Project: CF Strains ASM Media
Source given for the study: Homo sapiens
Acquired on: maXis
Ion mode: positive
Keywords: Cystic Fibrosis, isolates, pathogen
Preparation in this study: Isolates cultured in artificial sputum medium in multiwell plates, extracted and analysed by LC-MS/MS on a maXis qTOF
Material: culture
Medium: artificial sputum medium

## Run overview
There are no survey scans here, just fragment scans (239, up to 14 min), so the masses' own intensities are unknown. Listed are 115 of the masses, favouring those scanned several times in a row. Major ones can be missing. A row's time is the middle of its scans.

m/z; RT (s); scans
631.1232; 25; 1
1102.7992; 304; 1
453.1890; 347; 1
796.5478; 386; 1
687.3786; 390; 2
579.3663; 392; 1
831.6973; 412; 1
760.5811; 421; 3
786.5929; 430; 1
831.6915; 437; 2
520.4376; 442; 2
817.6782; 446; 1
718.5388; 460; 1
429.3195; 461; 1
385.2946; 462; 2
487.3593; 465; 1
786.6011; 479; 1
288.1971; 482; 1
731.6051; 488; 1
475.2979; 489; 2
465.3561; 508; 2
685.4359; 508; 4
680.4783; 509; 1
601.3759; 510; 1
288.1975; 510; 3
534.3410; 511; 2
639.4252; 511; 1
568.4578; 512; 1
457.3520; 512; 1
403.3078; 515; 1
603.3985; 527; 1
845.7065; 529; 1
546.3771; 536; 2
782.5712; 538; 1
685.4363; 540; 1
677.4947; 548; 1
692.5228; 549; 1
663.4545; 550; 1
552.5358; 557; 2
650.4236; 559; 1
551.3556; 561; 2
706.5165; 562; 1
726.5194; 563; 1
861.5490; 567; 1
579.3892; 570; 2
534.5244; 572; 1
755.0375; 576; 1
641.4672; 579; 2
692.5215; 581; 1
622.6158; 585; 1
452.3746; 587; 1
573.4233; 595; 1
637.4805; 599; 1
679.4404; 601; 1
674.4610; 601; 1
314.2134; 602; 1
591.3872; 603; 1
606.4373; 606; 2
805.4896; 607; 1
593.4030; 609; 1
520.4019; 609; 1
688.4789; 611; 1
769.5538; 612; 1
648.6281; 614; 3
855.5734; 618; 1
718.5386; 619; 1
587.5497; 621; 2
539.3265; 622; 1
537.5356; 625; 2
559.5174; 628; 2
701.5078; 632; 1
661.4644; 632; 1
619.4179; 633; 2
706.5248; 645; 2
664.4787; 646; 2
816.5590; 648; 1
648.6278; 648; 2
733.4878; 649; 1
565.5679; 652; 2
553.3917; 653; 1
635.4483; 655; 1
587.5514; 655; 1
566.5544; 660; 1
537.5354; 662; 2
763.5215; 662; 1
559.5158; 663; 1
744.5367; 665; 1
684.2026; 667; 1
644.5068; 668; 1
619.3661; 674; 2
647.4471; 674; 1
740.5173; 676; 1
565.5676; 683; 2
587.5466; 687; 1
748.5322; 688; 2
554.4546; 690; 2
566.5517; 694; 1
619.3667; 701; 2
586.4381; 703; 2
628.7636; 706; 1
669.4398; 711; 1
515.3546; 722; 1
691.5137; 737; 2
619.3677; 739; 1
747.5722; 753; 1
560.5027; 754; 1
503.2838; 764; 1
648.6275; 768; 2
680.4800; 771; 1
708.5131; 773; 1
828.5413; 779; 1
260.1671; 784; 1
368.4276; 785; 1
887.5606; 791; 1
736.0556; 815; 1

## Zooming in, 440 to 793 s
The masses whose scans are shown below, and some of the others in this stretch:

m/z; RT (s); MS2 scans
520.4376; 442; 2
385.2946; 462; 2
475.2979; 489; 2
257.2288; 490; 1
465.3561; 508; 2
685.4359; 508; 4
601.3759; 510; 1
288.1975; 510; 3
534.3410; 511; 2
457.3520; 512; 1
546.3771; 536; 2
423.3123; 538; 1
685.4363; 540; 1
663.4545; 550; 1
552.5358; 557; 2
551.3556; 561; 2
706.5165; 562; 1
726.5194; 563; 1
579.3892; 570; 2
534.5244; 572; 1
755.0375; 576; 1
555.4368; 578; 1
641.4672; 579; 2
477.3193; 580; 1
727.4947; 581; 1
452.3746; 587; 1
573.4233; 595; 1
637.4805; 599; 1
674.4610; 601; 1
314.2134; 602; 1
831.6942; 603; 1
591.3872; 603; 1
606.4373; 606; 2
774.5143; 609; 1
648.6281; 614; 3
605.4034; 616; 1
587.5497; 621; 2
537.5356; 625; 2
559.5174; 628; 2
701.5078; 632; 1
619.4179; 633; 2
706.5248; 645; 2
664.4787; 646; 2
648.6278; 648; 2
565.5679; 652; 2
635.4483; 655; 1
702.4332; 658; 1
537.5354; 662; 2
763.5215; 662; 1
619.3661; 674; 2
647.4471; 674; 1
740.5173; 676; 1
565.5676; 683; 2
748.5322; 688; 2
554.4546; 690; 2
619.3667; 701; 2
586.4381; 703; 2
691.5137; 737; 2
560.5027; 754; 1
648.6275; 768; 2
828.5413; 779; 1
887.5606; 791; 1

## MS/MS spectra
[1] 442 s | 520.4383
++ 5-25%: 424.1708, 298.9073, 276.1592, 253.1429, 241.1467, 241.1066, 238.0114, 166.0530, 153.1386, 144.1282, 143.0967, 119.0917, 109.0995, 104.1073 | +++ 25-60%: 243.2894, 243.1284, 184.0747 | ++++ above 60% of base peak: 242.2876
By mass alone: 153.1386 C9H17N2+, 104.1073 C5H14NO+.

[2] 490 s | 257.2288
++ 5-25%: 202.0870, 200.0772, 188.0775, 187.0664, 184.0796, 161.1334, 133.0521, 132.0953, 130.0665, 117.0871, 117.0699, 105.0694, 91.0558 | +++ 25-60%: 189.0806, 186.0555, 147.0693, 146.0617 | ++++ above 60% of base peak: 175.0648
By mass alone: 161.1334 C12H17+.

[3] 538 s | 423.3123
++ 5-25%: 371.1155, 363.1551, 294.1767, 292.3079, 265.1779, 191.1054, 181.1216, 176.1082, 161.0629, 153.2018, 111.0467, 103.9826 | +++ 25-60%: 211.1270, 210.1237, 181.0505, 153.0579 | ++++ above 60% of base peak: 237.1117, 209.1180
Peaks explained: 237.1117 C13H17O4+, 209.1180 C12H17O3+. Best ion formula, uncertain: C25H43O5+. Much of the strong signal is not assigned to this ion.

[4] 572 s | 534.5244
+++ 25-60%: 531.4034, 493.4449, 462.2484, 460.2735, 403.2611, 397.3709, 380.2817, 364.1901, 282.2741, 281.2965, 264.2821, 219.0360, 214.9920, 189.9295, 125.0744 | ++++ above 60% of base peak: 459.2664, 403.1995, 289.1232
Best ion formula, uncertain: C35H68NO2+. A better scan would help confirm this. Much of the strong signal is not assigned to this ion.

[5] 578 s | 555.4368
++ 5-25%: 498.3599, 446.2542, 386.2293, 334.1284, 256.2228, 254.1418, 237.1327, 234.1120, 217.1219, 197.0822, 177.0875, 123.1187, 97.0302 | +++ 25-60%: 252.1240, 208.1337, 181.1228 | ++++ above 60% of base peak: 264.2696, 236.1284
Best ion formula, uncertain: C31H59N2O6+. This ion alone may not settle the call. Confidence 0.53.

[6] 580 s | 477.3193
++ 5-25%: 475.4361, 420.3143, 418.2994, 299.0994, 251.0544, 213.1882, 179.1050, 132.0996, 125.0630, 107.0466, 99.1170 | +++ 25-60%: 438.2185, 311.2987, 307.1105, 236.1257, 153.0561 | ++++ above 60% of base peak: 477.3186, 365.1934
By mass alone: 99.1170 C7H15+.

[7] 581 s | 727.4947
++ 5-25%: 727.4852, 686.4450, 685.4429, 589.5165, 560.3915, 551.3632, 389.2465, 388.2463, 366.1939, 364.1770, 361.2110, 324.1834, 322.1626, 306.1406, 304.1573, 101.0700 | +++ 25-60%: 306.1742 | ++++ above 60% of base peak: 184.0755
By mass alone: 101.0700 C4H9N2O+.

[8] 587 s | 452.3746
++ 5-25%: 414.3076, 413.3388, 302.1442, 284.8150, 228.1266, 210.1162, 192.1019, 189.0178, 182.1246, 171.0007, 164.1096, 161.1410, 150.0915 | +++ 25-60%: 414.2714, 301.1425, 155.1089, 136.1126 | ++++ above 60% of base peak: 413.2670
By mass alone: 161.1410 C6H17N4O+, 136.1126 C9H14N+.

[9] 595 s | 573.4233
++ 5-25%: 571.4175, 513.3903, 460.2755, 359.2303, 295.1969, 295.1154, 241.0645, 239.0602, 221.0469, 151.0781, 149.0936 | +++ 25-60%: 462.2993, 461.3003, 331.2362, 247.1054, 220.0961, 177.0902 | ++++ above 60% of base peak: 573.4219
Best ion formula, uncertain: C32H58N2NaO5+. This ion alone may not settle the call. Confidence 0.68.

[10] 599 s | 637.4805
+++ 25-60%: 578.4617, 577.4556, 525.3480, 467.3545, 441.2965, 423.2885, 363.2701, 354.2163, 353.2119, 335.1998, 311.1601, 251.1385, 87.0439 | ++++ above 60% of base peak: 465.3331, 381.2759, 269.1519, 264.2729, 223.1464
Mass differences fit C2H4O2 to 577.4556. By mass alone: 87.0439 C4H7O2+.

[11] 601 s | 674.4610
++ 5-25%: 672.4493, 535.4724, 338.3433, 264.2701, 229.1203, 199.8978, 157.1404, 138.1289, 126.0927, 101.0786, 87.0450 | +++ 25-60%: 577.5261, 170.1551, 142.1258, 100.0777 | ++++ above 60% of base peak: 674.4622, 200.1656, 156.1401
By mass alone: 170.1551 C10H20NO+, 138.1289 C9H16N+, 126.0927 C7H12NO+, 87.0450 C4H7O2+.

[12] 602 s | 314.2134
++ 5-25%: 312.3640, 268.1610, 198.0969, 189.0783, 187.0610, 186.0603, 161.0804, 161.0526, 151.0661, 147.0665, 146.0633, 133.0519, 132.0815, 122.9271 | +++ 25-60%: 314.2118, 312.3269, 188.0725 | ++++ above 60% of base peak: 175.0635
Best ion formula, uncertain: C20H28NO2+.

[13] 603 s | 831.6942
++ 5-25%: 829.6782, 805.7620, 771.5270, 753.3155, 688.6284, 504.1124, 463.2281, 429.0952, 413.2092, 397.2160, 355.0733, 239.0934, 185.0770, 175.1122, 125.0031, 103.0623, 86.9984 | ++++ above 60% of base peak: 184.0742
Best ion formula, uncertain: C47H96N2O7P+.

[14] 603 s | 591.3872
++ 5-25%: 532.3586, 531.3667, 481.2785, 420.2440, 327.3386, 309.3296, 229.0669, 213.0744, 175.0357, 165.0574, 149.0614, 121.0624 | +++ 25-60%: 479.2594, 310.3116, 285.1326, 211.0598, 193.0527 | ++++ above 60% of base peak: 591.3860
Mass differences fit C2H4O2 to 531.3667.

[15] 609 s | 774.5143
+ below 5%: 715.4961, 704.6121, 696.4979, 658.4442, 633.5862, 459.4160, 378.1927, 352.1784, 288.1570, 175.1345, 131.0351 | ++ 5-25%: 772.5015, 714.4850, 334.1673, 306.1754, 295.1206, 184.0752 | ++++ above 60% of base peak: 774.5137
Best ion formula, uncertain: C44H73NO8P+. A better scan would help confirm this. Confidence 0.70.

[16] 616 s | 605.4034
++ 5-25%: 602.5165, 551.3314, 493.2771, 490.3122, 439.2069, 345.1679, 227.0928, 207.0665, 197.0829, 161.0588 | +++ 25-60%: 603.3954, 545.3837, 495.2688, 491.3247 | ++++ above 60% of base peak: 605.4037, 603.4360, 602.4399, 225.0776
Mass differences fit C2H4O2 to 545.3837.

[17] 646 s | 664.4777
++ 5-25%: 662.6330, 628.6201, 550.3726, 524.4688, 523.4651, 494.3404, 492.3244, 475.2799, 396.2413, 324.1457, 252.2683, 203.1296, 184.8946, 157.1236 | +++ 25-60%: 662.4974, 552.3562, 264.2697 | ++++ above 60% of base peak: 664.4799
By mass alone: 157.1236 C9H17O2+.

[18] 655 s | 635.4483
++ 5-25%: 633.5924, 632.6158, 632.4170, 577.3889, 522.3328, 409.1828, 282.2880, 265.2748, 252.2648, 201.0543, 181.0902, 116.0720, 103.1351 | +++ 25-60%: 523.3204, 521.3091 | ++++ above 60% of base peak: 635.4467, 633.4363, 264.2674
By mass alone: 116.0720 C5H10NO2+.

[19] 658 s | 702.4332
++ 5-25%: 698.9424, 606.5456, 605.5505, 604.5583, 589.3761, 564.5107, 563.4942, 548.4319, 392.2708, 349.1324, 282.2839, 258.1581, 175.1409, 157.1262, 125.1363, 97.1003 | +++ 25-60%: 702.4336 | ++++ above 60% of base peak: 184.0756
Fragment formulas: 548.4319 C33H58NO5+, 184.0756 C12H10NO+, 97.1003 C7H13+. Likely formula C36H64NO10P ([M+H]+, ion C36H65NO10P+). Confidence 0.74.

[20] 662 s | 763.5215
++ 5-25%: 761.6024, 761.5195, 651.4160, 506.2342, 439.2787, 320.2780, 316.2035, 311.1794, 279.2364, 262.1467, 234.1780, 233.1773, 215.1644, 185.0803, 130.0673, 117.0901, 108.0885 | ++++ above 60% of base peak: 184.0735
Tentatively the lipid PS 33:2 (C39H72NO10P, [M+NH4]+). A better scan would help confirm this. Confidence 0.70.

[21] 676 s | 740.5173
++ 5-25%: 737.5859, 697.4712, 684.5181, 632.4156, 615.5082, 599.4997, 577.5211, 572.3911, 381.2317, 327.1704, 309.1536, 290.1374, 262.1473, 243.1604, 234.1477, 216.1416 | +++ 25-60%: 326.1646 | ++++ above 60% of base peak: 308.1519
Mass differences fit C2H8NO4P to 599.4997. Best ion formula, uncertain: C39H76NNaO8P+. A better scan would help confirm this. Confidence 0.69.

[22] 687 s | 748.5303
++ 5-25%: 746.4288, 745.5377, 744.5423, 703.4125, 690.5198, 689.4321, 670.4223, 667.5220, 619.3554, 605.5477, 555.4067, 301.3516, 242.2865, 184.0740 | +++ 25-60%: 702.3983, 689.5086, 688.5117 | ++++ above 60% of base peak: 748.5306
Mass differences fit C2H4O2 to 688.5117.

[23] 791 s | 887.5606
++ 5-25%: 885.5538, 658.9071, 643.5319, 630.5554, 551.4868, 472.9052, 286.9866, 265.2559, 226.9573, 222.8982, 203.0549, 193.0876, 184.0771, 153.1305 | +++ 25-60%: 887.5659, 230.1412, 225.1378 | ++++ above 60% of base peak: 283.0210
Tentatively the lipid PI 36:1 (C45H85O13P, [M+Na]+). Confidence 0.57.

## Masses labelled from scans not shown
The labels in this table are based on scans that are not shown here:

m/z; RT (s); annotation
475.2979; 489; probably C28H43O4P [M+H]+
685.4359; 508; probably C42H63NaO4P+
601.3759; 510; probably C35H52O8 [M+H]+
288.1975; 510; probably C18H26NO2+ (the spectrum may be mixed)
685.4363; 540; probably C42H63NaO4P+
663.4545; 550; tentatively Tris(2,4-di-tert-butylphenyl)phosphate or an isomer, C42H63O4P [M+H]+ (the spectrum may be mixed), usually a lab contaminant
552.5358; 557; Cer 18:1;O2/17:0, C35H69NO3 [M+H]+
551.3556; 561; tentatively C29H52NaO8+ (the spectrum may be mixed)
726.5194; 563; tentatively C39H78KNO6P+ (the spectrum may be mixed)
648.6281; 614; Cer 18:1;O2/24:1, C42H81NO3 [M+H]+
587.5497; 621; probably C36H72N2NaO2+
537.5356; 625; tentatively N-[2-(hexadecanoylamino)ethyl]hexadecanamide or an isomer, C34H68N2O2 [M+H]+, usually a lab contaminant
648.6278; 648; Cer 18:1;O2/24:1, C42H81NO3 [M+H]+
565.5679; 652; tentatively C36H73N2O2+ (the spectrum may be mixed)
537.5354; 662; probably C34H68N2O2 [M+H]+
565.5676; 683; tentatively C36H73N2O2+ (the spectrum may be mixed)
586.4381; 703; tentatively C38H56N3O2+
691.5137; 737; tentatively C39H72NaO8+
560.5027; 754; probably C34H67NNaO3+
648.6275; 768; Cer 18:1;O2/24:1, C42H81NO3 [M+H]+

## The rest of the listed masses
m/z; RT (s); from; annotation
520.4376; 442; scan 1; no label
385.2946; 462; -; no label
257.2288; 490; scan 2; no label
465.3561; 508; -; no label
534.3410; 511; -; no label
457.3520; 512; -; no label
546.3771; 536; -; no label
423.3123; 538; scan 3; tentatively C25H43O5+ (the spectrum may be mixed)
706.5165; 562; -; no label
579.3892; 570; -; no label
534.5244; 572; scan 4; tentatively C35H68NO2+ (the spectrum may be mixed)
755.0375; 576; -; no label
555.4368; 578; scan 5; tentatively C31H59N2O6+
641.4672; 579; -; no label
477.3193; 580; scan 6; no label
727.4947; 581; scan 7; no label
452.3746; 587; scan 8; no label
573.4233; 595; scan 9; tentatively C32H58N2NaO5+
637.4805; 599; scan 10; no label
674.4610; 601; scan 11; no label
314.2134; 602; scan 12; tentatively C20H28NO2+
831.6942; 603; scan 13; tentatively C47H96N2O7P+
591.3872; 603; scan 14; no label
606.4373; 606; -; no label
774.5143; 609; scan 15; tentatively C44H73NO8P+
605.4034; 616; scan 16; no label
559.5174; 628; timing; probably [M+Na]+ of the molecule that gives 537.5356 (tentatively N-[2-(hexadecanoylamino)ethyl]hexadecanamide or an isomer), usually a lab contaminant
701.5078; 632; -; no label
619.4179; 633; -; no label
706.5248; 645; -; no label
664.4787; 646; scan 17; no label
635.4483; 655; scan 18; no label
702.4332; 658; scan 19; probably C36H64NO10P [M+H]+
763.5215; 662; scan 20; tentatively PS 33:2, C39H72NO10P [M+NH4]+
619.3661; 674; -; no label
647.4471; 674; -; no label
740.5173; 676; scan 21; tentatively C39H76NNaO8P+
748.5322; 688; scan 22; no label
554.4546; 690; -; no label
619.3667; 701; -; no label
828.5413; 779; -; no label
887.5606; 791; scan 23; tentatively PI 36:1, C45H85O13P [M+Na]+

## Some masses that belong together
- At 625 s, 2 masses probably come from one molecule, tentatively N-[2-(hexadecanoylamino)ethyl]hexadecanamide or an isomer (C34H68N2O2), usually a lab contaminant: 537.5356 [M+H]+ and 559.5174 [M+Na]+.